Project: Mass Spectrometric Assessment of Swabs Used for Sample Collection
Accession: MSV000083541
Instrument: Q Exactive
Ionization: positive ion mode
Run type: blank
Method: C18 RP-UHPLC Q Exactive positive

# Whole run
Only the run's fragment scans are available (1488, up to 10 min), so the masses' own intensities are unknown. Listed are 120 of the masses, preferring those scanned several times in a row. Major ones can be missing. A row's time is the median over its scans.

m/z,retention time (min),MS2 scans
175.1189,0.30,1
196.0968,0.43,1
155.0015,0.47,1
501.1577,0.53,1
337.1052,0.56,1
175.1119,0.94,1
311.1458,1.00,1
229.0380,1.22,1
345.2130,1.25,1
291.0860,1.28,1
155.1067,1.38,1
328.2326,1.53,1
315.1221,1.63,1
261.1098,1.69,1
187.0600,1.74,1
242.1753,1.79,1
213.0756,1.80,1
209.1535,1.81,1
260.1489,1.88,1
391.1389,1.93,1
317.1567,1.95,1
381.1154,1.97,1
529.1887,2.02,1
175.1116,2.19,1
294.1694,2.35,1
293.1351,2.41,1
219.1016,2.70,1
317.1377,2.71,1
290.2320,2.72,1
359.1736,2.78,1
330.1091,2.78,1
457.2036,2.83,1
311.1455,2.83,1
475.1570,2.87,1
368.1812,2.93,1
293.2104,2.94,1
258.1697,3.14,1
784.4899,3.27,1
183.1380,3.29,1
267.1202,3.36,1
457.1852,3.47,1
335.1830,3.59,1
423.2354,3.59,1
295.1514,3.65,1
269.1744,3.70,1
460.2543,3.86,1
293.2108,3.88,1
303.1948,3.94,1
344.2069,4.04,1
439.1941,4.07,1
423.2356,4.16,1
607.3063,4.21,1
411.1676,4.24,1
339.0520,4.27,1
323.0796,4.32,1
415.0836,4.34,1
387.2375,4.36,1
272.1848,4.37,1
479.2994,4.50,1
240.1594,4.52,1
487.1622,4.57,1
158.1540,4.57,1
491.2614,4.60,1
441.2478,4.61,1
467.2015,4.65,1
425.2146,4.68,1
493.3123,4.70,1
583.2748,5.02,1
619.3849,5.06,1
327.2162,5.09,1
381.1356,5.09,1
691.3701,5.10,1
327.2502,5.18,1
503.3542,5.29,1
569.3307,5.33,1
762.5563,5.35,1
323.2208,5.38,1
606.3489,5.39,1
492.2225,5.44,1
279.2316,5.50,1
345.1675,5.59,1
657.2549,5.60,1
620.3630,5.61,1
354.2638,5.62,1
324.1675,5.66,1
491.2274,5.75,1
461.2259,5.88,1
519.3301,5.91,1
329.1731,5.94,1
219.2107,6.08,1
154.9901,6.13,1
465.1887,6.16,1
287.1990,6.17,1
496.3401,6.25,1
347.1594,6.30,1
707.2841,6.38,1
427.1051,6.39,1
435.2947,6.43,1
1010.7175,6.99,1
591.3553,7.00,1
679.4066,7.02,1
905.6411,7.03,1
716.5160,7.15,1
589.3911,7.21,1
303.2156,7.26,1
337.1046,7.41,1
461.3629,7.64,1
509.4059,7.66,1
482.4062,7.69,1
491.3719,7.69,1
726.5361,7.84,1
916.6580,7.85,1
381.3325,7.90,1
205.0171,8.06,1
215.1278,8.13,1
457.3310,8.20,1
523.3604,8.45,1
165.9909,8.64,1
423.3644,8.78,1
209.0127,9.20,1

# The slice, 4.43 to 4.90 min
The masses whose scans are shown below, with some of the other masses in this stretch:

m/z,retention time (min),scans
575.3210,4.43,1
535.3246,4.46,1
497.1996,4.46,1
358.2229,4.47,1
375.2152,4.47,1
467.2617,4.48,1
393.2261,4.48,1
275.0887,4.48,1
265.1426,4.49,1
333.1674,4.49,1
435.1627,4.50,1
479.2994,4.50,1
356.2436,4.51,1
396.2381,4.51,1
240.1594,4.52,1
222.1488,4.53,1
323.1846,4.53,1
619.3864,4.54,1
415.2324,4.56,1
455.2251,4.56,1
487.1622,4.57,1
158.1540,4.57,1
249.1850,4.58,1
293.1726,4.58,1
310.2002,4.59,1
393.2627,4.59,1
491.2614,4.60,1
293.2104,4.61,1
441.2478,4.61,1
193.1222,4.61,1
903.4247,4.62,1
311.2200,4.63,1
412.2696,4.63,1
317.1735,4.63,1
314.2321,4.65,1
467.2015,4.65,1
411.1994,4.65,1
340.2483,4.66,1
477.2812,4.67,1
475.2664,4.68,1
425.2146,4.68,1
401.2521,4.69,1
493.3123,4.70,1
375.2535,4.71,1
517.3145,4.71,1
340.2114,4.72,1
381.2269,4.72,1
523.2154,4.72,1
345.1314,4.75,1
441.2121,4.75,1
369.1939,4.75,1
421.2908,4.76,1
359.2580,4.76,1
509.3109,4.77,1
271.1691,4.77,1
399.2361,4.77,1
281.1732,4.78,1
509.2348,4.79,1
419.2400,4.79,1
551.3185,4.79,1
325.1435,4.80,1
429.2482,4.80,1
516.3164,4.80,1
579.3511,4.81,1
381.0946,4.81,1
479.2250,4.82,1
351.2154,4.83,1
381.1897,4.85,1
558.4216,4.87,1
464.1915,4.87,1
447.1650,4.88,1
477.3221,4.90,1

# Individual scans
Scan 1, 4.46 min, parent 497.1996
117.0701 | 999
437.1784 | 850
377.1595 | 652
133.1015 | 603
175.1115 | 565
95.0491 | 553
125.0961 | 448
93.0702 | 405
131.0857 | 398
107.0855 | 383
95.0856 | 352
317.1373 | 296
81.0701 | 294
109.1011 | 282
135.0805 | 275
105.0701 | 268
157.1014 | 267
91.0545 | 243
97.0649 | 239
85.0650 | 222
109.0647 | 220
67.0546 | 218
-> Likely formula C22H34O11 ([M+Na]+, ion C22H34NaO11+). Confidence 0.95.
Fragment ions:
67.0546 = C5H7+
81.0701 = C6H9+
85.0650 = C5H9O+
91.0545 = C7H7+
93.0702 = C7H9+
95.0491 = C6H7O+
95.0856 = C7H11+
97.0649 = C6H9O+
105.0701 = C8H9+
107.0855 = C8H11+
109.0647 = C7H9O+
109.1011 = C8H13+
117.0701 = C9H9+
131.0857 = C10H11+
133.1015 = C10H13+
135.0805 = C9H11O+
157.1014 = C12H13+
175.1115 = C12H15O+
317.1373 = C16H22NaO5+ (C6H12O6 lost)
377.1595 = C20H25O7+
437.1784 = C20H30NaO9+ (C2H4O2 lost)

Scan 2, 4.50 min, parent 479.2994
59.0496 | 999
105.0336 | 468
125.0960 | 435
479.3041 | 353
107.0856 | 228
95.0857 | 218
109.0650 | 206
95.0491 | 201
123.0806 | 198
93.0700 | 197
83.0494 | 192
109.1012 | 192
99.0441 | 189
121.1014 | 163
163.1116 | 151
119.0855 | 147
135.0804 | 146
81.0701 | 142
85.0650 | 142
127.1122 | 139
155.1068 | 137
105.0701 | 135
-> Composition C27H43O7+; not identified further. Confidence 0.93.
Fragment ions:
59.0496 = C3H7O+
81.0701 = C6H9+
83.0494 = C5H7O+
85.0650 = C5H9O+
93.0700 = C7H9+
95.0491 = C6H7O+
95.0857 = C7H11+
99.0441 = C5H7O2+
105.0336 = C7H5O+
105.0701 = C8H9+
107.0856 = C8H11+
109.0650 = C7H9O+
109.1012 = C8H13+
119.0855 = C9H11+
121.1014 = C9H13+
127.1122 = C8H15O+
135.0804 = C9H11O+
155.1068 = C9H15O2+
163.1116 = C11H15O+
479.3041 = C27H43O7+ precursor

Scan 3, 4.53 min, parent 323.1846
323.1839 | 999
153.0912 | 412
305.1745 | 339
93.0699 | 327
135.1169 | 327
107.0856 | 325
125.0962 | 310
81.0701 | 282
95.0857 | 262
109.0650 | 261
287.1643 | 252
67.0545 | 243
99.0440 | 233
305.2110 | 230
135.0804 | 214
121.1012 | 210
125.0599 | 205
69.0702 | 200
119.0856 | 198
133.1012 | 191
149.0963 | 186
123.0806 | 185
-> Ion formula probably C18H27O5+. Another ion of the same compound would help confirm this. Confidence 0.64.
Fragment ions:
67.0545 = C5H7+
69.0702 = C5H9+
81.0701 = C6H9+
93.0699 = C7H9+
95.0857 = C7H11+
99.0440 = C5H7O2+
107.0856 = C8H11+
109.0650 = C7H9O+
119.0856 = C9H11+
121.1012 = C9H13+
125.0599 = C7H9O2+ (C11H18O3 lost)
133.1012 = C10H13+ (C8H14O5 lost)
135.0804 = C9H11O+ (C9H16O4 lost)
135.1169 = C10H15+ (C8H12O5 lost)
149.0963 = C10H13O+ (C8H14O4 lost)
153.0912 = C9H13O2+ (C9H14O3 lost)
287.1643 = C18H23O3+ (2 H2O lost)
305.1745 = C18H25O4+ (H2O lost)
323.1839 = C18H27O5+ precursor

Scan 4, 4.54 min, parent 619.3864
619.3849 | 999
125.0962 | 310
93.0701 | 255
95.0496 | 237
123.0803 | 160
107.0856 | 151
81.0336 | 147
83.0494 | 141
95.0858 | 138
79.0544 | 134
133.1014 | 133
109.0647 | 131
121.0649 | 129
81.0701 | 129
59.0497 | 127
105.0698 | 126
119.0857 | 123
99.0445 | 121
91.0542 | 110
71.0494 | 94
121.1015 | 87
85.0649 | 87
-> By mass alone: 133.1014 C10H13+, 121.1015 C9H13+, 121.0649 C8H9O+, 119.0857 C9H11+, 109.0647 C7H9O+, 107.0856 C8H11+, 105.0698 C8H9+, 99.0445 C5H7O2+, 95.0858 C7H11+, 95.0496 C6H7O+, 93.0701 C7H9+, 91.0542 C7H7+, 85.0649 C5H9O+, 83.0494 C5H7O+, 81.0701 C6H9+, 81.0336 C5H5O+, 79.0544 C6H7+, 71.0494 C4H7O+, 59.0497 C3H7O+. Candidate ion formulas, none certain: C34H56N2O6P+ 0.17. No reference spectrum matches.

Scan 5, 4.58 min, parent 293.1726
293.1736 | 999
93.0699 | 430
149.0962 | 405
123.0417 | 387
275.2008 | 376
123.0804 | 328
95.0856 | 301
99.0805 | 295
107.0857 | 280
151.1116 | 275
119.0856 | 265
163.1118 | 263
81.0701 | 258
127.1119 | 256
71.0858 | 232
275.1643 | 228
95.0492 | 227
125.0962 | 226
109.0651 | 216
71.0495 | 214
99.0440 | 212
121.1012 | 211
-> Composition C15H26NaO4+; not identified further. May be an in-source fragment. Confidence 0.96.
Fragment ions:
71.0495 = C4H7O+
71.0858 = C5H11+
81.0701 = C6H9+
93.0699 = C7H9+
95.0492 = C6H7O+ (C9H19NaO3 lost)
95.0856 = C7H11+ (C8H15NaO4 lost)
99.0440 = C5H7O2+ (C10H19NaO2 lost)
99.0805 = C6H11O+ (C9H15NaO3 lost)
107.0857 = C8H11+ (C7H15NaO4 lost)
109.0651 = C7H9O+ (C8H17NaO3 lost)
119.0856 = C9H11+
121.1012 = C9H13+ (C6H13NaO4 lost)
123.0417 = C5H8NaO2+ (C10H18O2 lost)
127.1119 = C8H15O+ (C7H11NaO3 lost)
149.0962 = C10H13O+
151.1116 = C10H15O+ (C5H11NaO3 lost)
163.1118 = C11H15O+
293.1736 = C15H26NaO4+ precursor

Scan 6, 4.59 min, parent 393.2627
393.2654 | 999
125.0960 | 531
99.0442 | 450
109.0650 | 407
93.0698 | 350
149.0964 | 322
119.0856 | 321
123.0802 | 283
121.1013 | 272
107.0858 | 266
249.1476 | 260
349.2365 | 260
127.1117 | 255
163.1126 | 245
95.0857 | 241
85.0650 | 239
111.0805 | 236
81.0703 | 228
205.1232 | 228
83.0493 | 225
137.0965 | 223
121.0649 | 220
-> Composition C23H37O5+; not identified further. Another ion of the same compound would help confirm this. Confidence 0.95.
Fragment ions:
81.0703 = C6H9+
83.0493 = C5H7O+
85.0650 = C5H9O+
93.0698 = C7H9+
95.0857 = C7H11+
99.0442 = C5H7O2+
107.0858 = C8H11+
109.0650 = C7H9O+
111.0805 = C7H11O+
119.0856 = C9H11+
121.0649 = C8H9O+
121.1013 = C9H13+
127.1117 = C8H15O+
137.0965 = C9H13O+
149.0964 = C10H13O+
163.1126 = C11H15O+
205.1232 = C13H17O2+ (C10H20O3 lost)
349.2365 = C21H33O4+ (C2H4O lost)
393.2654 = C23H37O5+ precursor

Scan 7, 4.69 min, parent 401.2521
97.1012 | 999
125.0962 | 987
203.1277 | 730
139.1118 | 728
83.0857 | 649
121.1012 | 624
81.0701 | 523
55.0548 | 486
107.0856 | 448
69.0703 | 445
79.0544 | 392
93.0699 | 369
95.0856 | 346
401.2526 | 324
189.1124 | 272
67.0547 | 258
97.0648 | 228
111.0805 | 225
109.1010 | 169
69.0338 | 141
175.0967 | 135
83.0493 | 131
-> Likely formula C21H36O7 ([M+H]+, ion C21H37O7+). Confidence 0.78.
Candidates for C21H36O7 [M+H]+, with the chance of each:
Bonactin, CCC(O)CC1CCC(C(C)C(=O)OC(C)CC2CCC(C(C)C(=O)O)O2)O1, p=0.10
none of these, p=0.90
Fragment ions:
55.0548 = C4H7+
67.0547 = C5H7+
69.0338 = C4H5O+
69.0703 = C5H9+
79.0544 = C6H7+
81.0701 = C6H9+
83.0493 = C5H7O+
83.0857 = C6H11+
93.0699 = C7H9+
95.0856 = C7H11+
97.0648 = C6H9O+
97.1012 = C7H13+
107.0856 = C8H11+
109.1010 = C8H13+
111.0805 = C7H11O+
121.1012 = C9H13+
139.1118 = C9H15O+
175.0967 = C8H15O4+
189.1124 = C9H17O4+
203.1277 = C10H19O4+ (C11H18O3 lost)
401.2526 = C21H37O7+ precursor

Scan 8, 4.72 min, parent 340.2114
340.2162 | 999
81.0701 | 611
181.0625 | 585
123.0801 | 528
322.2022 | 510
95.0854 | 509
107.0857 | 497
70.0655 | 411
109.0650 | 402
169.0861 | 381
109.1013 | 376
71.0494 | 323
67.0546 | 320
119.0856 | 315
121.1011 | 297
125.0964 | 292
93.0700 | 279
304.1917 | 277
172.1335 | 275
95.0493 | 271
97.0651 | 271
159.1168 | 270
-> Likely formula C18H29NO5 ([M+H]+, ion C18H30NO5+). Confidence 0.72.
Fragment ions:
67.0546 = C5H7+
70.0655 = C4H8N+
71.0494 = C4H7O+
81.0701 = C6H9+
93.0700 = C7H9+
95.0493 = C6H7O+
95.0854 = C7H11+
97.0651 = C6H9O+
107.0857 = C8H11+
109.0650 = C7H9O+
109.1013 = C8H13+
119.0856 = C9H11+
121.1011 = C9H13+
159.1168 = C12H15+ (C6H15NO5 lost)
169.0861 = C9H13O3+ (C9H17NO2 lost)
172.1335 = C9H18NO2+ (C9H12O3 lost)
304.1917 = C18H26NO3+ (2 H2O lost)
322.2022 = C18H28NO4+ (H2O lost)

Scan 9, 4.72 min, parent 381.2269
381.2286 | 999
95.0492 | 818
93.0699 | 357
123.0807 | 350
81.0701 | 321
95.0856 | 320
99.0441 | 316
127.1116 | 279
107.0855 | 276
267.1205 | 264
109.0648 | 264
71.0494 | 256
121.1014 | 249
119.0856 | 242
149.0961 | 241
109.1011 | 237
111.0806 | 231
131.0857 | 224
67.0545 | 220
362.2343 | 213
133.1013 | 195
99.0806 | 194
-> Ion formula probably C21H33O6+. Confidence 0.64.
Fragment ions:
67.0545 = C5H7+
71.0494 = C4H7O+
81.0701 = C6H9+
93.0699 = C7H9+
95.0492 = C6H7O+
95.0856 = C7H11+
99.0441 = C5H7O2+
99.0806 = C6H11O+
107.0855 = C8H11+
109.0648 = C7H9O+
109.1011 = C8H13+
111.0806 = C7H11O+
119.0856 = C9H11+
121.1014 = C9H13+
127.1116 = C8H15O+
131.0857 = C10H11+
133.1013 = C10H13+
149.0961 = C10H13O+
381.2286 = C21H33O6+ precursor

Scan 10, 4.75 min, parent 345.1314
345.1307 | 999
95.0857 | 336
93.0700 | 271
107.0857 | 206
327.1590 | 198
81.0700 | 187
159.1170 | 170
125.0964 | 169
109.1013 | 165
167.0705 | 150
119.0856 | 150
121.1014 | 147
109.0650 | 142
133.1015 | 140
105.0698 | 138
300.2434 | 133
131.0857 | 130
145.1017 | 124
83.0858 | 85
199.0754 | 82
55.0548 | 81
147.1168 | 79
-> By mass alone: 159.1170 C12H15+, 147.1168 C11H15+, 145.1017 C11H13+, 133.1015 C10H13+, 131.0857 C10H11+, 121.1014 C9H13+, 119.0856 C9H11+, 109.1013 C8H13+, 109.0650 C7H9O+, 107.0857 C8H11+, 105.0698 C8H9+, 95.0857 C7H11+, 93.0700 C7H9+, 83.0858 C6H11+, 81.0700 C6H9+, 55.0548 C4H7+. Formula: undetermined. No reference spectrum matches.

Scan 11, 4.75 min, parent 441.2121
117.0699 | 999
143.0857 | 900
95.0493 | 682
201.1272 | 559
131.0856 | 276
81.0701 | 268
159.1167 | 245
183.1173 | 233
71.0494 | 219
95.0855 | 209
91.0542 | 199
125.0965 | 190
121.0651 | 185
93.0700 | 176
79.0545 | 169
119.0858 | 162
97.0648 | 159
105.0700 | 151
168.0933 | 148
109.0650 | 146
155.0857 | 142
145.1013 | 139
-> Likely formula C22H32O9 ([M+H]+, ion C22H33O9+). Confidence 0.86.
Fragment ions:
71.0494 = C4H7O+
79.0545 = C6H7+
81.0701 = C6H9+
91.0542 = C7H7+
93.0700 = C7H9+
95.0493 = C6H7O+
95.0855 = C7H11+
97.0648 = C6H9O+
105.0700 = C8H9+
109.0650 = C7H9O+
117.0699 = C9H9+
119.0858 = C9H11+
121.0651 = C8H9O+
131.0856 = C10H11+
143.0857 = C11H11+
145.1013 = C11H13+
155.0857 = C12H11+
159.1167 = C12H15+
168.0933 = C13H12+•
183.1173 = C14H15+
201.1272 = C14H17O+

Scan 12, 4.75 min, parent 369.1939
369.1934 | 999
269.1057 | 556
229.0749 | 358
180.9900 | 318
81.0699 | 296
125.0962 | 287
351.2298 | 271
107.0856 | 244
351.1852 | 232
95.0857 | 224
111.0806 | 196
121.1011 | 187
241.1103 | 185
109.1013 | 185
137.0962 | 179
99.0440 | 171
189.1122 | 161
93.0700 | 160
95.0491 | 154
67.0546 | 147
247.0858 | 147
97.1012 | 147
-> By mass alone: 137.0962 C9H13O+, 121.1011 C9H13+, 111.0806 C7H11O+, 109.1013 C8H13+, 107.0856 C8H11+, 99.0440 C5H7O2+, 97.1012 C7H13+, 95.0857 C7H11+, 95.0491 C6H7O+, 93.0700 C7H9+, 81.0699 C6H9+, 67.0546 C5H7+. Formula: undetermined. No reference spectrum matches.

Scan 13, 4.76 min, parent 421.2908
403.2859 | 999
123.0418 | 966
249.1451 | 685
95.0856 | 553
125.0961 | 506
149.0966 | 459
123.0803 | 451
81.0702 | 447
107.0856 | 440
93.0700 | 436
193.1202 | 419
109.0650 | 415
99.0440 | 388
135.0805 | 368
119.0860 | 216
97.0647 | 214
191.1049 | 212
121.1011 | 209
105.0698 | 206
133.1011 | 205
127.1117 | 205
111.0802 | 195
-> By mass alone: 149.0966 C10H13O+, 135.0805 C9H11O+, 133.1011 C10H13+, 127.1117 C8H15O+, 121.1011 C9H13+, 119.0860 C9H11+, 111.0802 C7H11O+, 109.0650 C7H9O+, 107.0856 C8H11+, 105.0698 C8H9+, 99.0440 C5H7O2+, 97.0647 C6H9O+, 95.0856 C7H11+, 93.0700 C7H9+, 81.0702 C6H9+. Formula: undetermined. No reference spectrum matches.

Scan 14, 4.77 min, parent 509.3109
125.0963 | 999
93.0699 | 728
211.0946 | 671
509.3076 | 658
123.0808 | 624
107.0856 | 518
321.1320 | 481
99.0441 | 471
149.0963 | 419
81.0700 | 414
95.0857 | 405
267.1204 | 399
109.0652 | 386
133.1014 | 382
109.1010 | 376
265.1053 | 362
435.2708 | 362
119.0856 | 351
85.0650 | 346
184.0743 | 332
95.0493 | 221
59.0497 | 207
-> By mass alone: 149.0963 C10H13O+, 133.1014 C10H13+, 119.0856 C9H11+, 109.1010 C8H13+, 109.0652 C7H9O+, 107.0856 C8H11+, 99.0441 C5H7O2+, 95.0857 C7H11+, 95.0493 C6H7O+, 93.0699 C7H9+, 85.0650 C5H9O+, 81.0700 C6H9+, 59.0497 C3H7O+. Formula: undetermined. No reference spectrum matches.

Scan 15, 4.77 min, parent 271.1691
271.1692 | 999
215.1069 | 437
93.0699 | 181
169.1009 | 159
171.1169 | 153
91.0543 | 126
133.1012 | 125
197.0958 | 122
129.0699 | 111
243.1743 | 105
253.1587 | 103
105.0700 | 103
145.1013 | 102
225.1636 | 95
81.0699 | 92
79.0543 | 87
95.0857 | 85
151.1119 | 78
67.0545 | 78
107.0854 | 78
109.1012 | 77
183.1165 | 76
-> Composition C18H23O2+; not identified further. Confidence 0.99.
Fragment ions:
67.0545 = C5H7+
79.0543 = C6H7+ (C12H16O2 lost)
81.0699 = C6H9+ (C12H14O2 lost)
91.0543 = C7H7+ (C11H16O2 lost)
93.0699 = C7H9+ (C11H14O2 lost)
95.0857 = C7H11+ (C11H12O2 lost)
105.0700 = C8H9+ (C10H14O2 lost)
107.0854 = C8H11+ (C10H12O2 lost)
109.1012 = C8H13+ (C10H10O2 lost)
129.0699 = C10H9+ (C8H14O2 lost)
133.1012 = C10H13+ (C8H10O2 lost)
145.1013 = C11H13+ (C7H10O2 lost)
151.1119 = C10H15O+ (C8H8O lost)
169.1009 = C13H13+ (C5H10O2 lost)
171.1169 = C13H15+ (C5H8O2 lost)
183.1165 = C14H15+ (C4H8O2 lost)
197.0958 = C14H13O+ (C4H10O lost)
215.1069 = C14H15O2+ (C4H8 lost)
225.1636 = C17H21+ (CH2O2 lost)
243.1743 = C17H23O+ (CO lost)
253.1587 = C18H21O+ (H2O lost)
271.1692 = C18H23O2+ precursor

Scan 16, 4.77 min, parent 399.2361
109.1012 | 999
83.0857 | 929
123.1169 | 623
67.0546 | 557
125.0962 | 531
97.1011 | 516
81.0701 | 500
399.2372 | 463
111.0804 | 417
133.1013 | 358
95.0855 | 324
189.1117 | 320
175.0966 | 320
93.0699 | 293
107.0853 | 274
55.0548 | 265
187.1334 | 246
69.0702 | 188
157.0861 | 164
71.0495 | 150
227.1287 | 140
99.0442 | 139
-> Ion formula probably C21H35O7+. This scan alone may not settle the call. Confidence 0.75.
Fragment ions:
55.0548 = C4H7+
67.0546 = C5H7+
69.0702 = C5H9+
71.0495 = C4H7O+
81.0701 = C6H9+
83.0857 = C6H11+
93.0699 = C7H9+
95.0855 = C7H11+
97.1011 = C7H13+
99.0442 = C5H7O2+
107.0853 = C8H11+
109.1012 = C8H13+
111.0804 = C7H11O+
123.1169 = C9H15+
133.1013 = C10H13+
157.0861 = C8H13O3+
175.0966 = C8H15O4+
187.1334 = C10H19O3+
189.1117 = C9H17O4+
227.1287 = C12H19O4+ (C9H16O3 lost)
399.2372 = C21H35O7+ precursor

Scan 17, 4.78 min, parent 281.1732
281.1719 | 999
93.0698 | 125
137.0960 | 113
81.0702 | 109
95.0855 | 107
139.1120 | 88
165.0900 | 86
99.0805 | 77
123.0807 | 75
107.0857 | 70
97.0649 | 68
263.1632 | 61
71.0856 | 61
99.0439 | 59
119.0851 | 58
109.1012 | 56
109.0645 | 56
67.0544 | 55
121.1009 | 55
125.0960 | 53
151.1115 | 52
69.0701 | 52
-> Likely formula C14H26O4 ([M+Na]+, ion C14H26NaO4+). Confidence 0.74.
Candidates for C14H26O4 [M+Na]+, with the chance of each:
Tetradecanedioic acid, O=C(O)CCCCCCCCCCCCC(=O)O, p=0.17
none of these, p=0.83
Fragment ions:
67.0544 = C5H7+
69.0701 = C5H9+
71.0856 = C5H11+
81.0702 = C6H9+
93.0698 = C7H9+
95.0855 = C7H11+ (C7H15NaO4 lost)
97.0649 = C6H9O+ (C8H17NaO3 lost)
99.0439 = C5H7O2+ (C9H19NaO2 lost)
99.0805 = C6H11O+ (C8H15NaO3 lost)
107.0857 = C8H11+
109.0645 = C7H9O+
109.1012 = C8H13+ (C6H13NaO4 lost)
119.0851 = C9H11+
121.1009 = C9H13+
137.0960 = C9H13O+
139.1120 = C9H15O+ (C5H11NaO3 lost)
151.1115 = C10H15O+
281.1719 = C14H26NaO4+ precursor

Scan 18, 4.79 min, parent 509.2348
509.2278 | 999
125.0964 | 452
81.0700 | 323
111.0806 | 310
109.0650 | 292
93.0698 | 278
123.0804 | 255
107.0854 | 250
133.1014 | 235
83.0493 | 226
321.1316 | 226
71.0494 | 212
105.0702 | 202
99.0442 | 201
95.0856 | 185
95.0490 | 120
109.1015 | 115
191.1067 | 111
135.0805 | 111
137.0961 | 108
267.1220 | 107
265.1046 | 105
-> By mass alone: 137.0961 C9H13O+, 135.0805 C9H11O+, 133.1014 C10H13+, 111.0806 C7H11O+, 109.1015 C8H13+, 109.0650 C7H9O+, 107.0854 C8H11+, 105.0702 C8H9+, 99.0442 C5H7O2+, 95.0856 C7H11+, 95.0490 C6H7O+, 93.0698 C7H9+, 83.0493 C5H7O+, 81.0700 C6H9+, 71.0494 C4H7O+. Candidate ion formulas, none certain: C24H38NaO10+ 0.29. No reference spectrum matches.

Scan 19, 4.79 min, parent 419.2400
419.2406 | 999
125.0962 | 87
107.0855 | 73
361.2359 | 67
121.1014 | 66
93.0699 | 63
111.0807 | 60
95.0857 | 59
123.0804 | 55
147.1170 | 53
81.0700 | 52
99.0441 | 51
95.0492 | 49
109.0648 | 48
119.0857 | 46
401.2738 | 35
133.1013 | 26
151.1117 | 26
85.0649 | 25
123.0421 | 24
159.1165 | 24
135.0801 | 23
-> Likely formula C22H36O6 ([M+Na]+, ion C22H36NaO6+). Confidence 0.78.
Candidates for C22H36O6 [M+Na]+, with the chance of each:
10-Hydroxy-18-methoxybetaenone, CCC(C)C1C(C)(O)C(=O)C2(O)CC(C)(O)CC(C)C2C1(C)C(=O)C=COC, p=0.07
CCC1OC(=O)C(C)C(O)C(C)C2OC3(OC1(C)C=C3C)C(C)CC2(C)OC, p=0.06
none of these, p=0.87
Fragment ions:
81.0700 = C6H9+
85.0649 = C5H9O+
93.0699 = C7H9+
95.0492 = C6H7O+
95.0857 = C7H11+
99.0441 = C5H7O2+
107.0855 = C8H11+
109.0648 = C7H9O+
111.0807 = C7H11O+
119.0857 = C9H11+
121.1014 = C9H13+
123.0421 = C5H8NaO2+
133.1013 = C10H13+
135.0801 = C9H11O+
147.1170 = C11H15+
151.1117 = C10H15O+
159.1165 = C12H15+
361.2359 = C20H34NaO4+ (C2H2O2 lost)
419.2406 = C22H36NaO6+ precursor

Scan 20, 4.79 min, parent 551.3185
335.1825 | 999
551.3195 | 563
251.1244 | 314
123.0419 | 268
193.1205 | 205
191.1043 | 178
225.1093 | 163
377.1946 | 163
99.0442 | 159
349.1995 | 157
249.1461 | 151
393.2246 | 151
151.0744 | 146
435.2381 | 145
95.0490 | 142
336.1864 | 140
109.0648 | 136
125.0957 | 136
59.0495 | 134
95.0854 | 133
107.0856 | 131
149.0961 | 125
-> Ion formula probably C28H48NaO9+. Confidence 0.69.
Fragment ions:
59.0495 = C3H7O+
95.0490 = C6H7O+
95.0854 = C7H11+
99.0442 = C5H7O2+
107.0856 = C8H11+
109.0648 = C7H9O+
123.0419 = C5H8NaO2+
149.0961 = C10H13O+
191.1043 = C10H16NaO2+
193.1205 = C10H18NaO2+
225.1093 = C10H18NaO4+
249.1461 = C13H22NaO3+
251.1244 = C12H20NaO4+
335.1825 = C17H28NaO5+
349.1995 = C18H30NaO5+
377.1946 = C19H30NaO6+ (C9H18O3 lost)
393.2246 = C20H34NaO6+ (C8H14O3 lost)
551.3195 = C28H48NaO9+ precursor

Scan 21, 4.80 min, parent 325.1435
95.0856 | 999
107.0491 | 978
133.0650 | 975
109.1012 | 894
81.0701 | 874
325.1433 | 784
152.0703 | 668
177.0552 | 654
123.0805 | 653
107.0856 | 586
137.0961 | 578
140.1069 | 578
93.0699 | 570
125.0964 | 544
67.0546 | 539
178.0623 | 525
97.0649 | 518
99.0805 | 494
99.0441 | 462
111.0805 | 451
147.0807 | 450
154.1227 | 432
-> By mass alone: 154.1227 C9H16NO+, 152.0703 C8H10NO2+, 140.1069 C8H14NO+, 137.0961 C9H13O+, 111.0805 C7H11O+, 109.1012 C8H13+, 107.0856 C8H11+, 107.0491 C7H7O+, 99.0805 C6H11O+, 99.0441 C5H7O2+, 97.0649 C6H9O+, 95.0856 C7H11+, 93.0699 C7H9+, 81.0701 C6H9+, 67.0546 C5H7+. Formula: undetermined. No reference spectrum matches.

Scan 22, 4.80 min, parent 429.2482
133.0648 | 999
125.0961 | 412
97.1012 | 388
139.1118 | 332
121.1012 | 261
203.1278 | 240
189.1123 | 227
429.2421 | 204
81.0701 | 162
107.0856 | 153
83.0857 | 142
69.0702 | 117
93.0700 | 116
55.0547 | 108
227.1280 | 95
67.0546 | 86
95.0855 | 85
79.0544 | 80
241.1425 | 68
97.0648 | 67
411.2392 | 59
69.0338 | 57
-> Composition C22H37O8+; not identified further. This scan alone may not settle the call. Confidence 0.96.
Fragment ions:
55.0547 = C4H7+
67.0546 = C5H7+
69.0338 = C4H5O+
69.0702 = C5H9+
79.0544 = C6H7+
81.0701 = C6H9+
83.0857 = C6H11+
93.0700 = C7H9+
95.0855 = C7H11+
97.0648 = C6H9O+
97.1012 = C7H13+
107.0856 = C8H11+
121.1012 = C9H13+
133.0648 = C9H9O+
139.1118 = C9H15O+
189.1123 = C9H17O4+
203.1278 = C10H19O4+
227.1280 = C12H19O4+
411.2392 = C22H35O7+ (H2O lost)

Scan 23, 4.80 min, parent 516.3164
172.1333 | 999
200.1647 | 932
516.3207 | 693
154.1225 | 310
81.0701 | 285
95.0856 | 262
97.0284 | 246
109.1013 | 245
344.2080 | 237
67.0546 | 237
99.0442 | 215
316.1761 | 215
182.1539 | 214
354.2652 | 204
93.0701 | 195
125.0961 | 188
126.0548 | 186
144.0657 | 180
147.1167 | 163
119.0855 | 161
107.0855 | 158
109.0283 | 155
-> Precursor loses C6H10O5 to 354.2652. Candidate ion formulas, none certain: C26H46NO9+ 0.81. Under C26H46NO9+: assigned product ions: 354.2652 C20H36NO4+, 344.2080 C17H30NO6+, 316.1761 C15H26NO6+, 200.1647 C11H22NO2+, 182.1539 C11H20NO+, 172.1333 C9H18NO2+, 154.1225 C9H16NO+, 147.1167 C11H15+, 119.0855 C9H11+, 109.1013 C8H13+, 109.0283 C6H5O2+, 107.0855 C8H11+, 99.0442 C5H7O2+, 97.0284 C5H5O2+, 95.0856 C7H11+, 93.0701 C7H9+, 81.0701 C6H9+, 67.0546 C5H7+. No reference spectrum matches.

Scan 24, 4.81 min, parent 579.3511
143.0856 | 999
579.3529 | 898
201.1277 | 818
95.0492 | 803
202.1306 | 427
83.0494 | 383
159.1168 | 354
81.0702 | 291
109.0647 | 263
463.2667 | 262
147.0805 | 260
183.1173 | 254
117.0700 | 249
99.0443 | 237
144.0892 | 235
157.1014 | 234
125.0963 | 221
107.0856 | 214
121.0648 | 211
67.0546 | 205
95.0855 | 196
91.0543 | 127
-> [M+K]+ of C27H56O10; a weak lead is PPG (9), CC(O)COC(C)COC(C)COC(C)COC(C)COC(C)COC(C)COC(C)COC(C)CO or something close to it. Another ion of the same compound would help confirm this. Confidence 0.52.
Fragment ions:
67.0546 = C5H7+
81.0702 = C6H9+
83.0494 = C5H7O+
91.0543 = C7H7+
95.0492 = C6H7O+
95.0855 = C7H11+
99.0443 = C5H7O2+
107.0856 = C8H11+
109.0647 = C7H9O+
117.0700 = C9H9+
121.0648 = C8H9O+
143.0856 = C11H11+
147.0805 = C10H11O+
157.1014 = C12H13+
159.1168 = C12H15+
183.1173 = C14H15+
201.1277 = C14H17O+
463.2667 = C21H44KO8+ (C6H12O2 lost)
579.3529 = C27H56KO10+ precursor

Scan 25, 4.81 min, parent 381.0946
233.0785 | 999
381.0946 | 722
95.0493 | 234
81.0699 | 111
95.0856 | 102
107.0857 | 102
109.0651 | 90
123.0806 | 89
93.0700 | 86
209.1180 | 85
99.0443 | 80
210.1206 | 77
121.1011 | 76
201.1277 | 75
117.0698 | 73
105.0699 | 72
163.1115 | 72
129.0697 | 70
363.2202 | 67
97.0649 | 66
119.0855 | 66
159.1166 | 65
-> Candidate ion formulas, none certain: C14H22O10P+ 0.52; C19H18NaO7+ 0.12. Under C14H22O10P+: peaks explained: 233.0785 C6H18O7P+, 209.1180 C12H17O3+, 201.1277 C14H17O+, 163.1115 C11H15O+, 159.1166 C12H15+, 129.0697 C10H9+, 121.1011 C9H13+, 119.0855 C9H11+, 117.0698 C9H9+, 109.0651 C7H9O+, 107.0857 C8H11+, 105.0699 C8H9+, 99.0443 C5H7O2+, 97.0649 C6H9O+, 95.0856 C7H11+, 95.0493 C6H7O+, 93.0700 C7H9+, 81.0699 C6H9+. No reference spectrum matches.

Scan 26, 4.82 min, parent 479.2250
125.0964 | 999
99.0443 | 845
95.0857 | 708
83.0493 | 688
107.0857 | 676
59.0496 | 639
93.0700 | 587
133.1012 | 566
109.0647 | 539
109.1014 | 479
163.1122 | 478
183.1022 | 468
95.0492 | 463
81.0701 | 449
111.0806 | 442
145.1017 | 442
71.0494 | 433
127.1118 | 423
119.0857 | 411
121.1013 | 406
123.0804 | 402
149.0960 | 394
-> By mass alone: 163.1122 C11H15O+, 149.0960 C10H13O+, 145.1017 C11H13+, 133.1012 C10H13+, 127.1118 C8H15O+, 121.1013 C9H13+, 119.0857 C9H11+, 111.0806 C7H11O+, 109.1014 C8H13+, 109.0647 C7H9O+, 107.0857 C8H11+, 99.0443 C5H7O2+, 95.0857 C7H11+, 95.0492 C6H7O+, 93.0700 C7H9+, 83.0493 C5H7O+, 81.0701 C6H9+, 71.0494 C4H7O+, 59.0496 C3H7O+. Candidate ion formulas, none certain: C23H36NaO9+ 0.31; C29H35O4S+ 0.26. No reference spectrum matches. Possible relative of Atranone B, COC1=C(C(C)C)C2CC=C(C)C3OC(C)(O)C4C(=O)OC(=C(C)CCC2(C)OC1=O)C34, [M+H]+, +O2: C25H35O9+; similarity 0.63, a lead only.

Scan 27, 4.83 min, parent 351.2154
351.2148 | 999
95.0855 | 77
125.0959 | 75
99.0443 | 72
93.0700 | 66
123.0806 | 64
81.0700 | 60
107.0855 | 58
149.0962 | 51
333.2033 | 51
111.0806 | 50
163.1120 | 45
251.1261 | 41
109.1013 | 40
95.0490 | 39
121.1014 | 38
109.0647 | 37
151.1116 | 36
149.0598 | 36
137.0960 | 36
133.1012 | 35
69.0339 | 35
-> Likely formula C20H30O5 ([M+H]+, ion C20H31O5+). Confidence 0.76.
Fragment ions:
69.0339 = C4H5O+
81.0700 = C6H9+
93.0700 = C7H9+
95.0490 = C6H7O+
95.0855 = C7H11+
99.0443 = C5H7O2+
107.0855 = C8H11+
109.0647 = C7H9O+
109.1013 = C8H13+
111.0806 = C7H11O+
121.1014 = C9H13+
133.1012 = C10H13+
137.0960 = C9H13O+
149.0598 = C9H9O2+
149.0962 = C10H13O+
151.1116 = C10H15O+
163.1120 = C11H15O+ (C9H16O4 lost)
351.2148 = C20H31O5+ precursor

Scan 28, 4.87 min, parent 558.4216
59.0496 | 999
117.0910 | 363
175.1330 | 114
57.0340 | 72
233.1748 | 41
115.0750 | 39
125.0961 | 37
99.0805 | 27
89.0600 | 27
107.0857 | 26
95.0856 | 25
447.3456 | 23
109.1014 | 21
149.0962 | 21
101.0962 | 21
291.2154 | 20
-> Appears at about the same time as scan 24, and together they fit one molecule, C27H56O10, as [M+K]+ there and [M+NH4]+ here. Likely PPG (9), CC(O)COC(C)COC(C)COC(C)COC(C)COC(C)COC(C)COC(C)COC(C)CO (C27H56O10, [M+NH4]+). Confidence 0.90. Likely class: Organooxygen compounds.
Candidates for C27H56O10 [M+NH4]+, with the chance of each:
PPG (9), CC(O)COC(C)COC(C)COC(C)COC(C)COC(C)COC(C)COC(C)COC(C)CO, p=0.90
none of these, p=0.10
Fragment ions:
57.0340 = C3H5O+
59.0496 = C3H7O+
117.0910 = C6H13O2+
175.1330 = C9H19O3+
233.1748 = C12H25O4+

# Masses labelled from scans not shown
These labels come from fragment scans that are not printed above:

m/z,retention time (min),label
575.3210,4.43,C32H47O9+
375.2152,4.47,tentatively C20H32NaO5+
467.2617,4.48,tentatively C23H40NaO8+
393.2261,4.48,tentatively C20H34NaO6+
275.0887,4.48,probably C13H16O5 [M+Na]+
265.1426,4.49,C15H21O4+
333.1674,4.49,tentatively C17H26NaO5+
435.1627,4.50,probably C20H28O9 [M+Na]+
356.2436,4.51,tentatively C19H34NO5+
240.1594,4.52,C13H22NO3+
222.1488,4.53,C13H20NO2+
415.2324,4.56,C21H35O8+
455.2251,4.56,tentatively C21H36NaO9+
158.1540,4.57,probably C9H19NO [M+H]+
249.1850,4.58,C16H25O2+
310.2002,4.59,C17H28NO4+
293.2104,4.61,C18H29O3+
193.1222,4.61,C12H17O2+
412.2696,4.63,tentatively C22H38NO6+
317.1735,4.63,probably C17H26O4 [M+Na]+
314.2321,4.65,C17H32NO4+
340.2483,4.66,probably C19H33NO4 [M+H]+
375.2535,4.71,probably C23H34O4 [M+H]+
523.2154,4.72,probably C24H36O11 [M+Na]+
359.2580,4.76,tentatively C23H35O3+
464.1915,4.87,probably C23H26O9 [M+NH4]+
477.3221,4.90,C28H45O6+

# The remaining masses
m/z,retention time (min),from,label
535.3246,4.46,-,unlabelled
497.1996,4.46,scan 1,probably C22H34O11 [M+Na]+
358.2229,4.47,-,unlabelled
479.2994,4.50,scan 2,C27H43O7+
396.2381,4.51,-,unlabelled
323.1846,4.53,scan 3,tentatively C18H27O5+
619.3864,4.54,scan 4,unlabelled
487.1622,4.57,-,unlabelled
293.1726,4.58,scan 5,probably C15H26NaO4+
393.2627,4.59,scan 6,probably C23H37O5+
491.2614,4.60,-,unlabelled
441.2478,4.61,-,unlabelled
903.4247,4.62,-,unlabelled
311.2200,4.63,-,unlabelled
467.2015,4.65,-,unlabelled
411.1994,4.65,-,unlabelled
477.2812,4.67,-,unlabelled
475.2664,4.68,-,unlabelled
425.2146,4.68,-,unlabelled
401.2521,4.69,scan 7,probably C21H36O7 [M+H]+
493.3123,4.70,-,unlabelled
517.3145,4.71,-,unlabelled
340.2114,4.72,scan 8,probably C18H29NO5 [M+H]+
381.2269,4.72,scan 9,tentatively C21H33O6+
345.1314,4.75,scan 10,unlabelled
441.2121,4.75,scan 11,probably C22H32O9 [M+H]+
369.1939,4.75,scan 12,unlabelled
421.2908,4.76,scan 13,unlabelled
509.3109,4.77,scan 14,unlabelled
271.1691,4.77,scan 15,C18H23O2+
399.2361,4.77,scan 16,tentatively C21H35O7+
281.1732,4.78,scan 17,probably C14H26O4 [M+Na]+
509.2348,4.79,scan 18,unlabelled
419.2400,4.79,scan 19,probably C22H36O6 [M+Na]+
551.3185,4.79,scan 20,tentatively C28H48NaO9+
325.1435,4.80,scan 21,unlabelled
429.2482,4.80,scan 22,probably C22H37O8+
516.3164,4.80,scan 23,unlabelled
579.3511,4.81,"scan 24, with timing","probably [M+K]+ of the molecule that gives 558.4216 (likely PPG (9)), usually a lab contaminant"
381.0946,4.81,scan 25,unlabelled
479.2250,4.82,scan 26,unlabelled
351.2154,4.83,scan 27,probably C20H30O5 [M+H]+
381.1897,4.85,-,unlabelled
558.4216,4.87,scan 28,"likely PPG (9), C27H56O10 [M+NH4]+, usually a lab contaminant"
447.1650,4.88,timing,probably [M+H]+ of the molecule that gives 464.1915 (C23H26O9)

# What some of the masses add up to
- At 4.87 min, 2 masses probably come from one molecule, likely PPG (9) (C27H56O10), usually a lab contaminant: 558.4216 [M+NH4]+ and 579.3511 [M+K]+.
- At 4.87 min, 2 masses probably come from one molecule, C23H26O9: 464.1915 [M+NH4]+ and 447.1650 [M+H]+.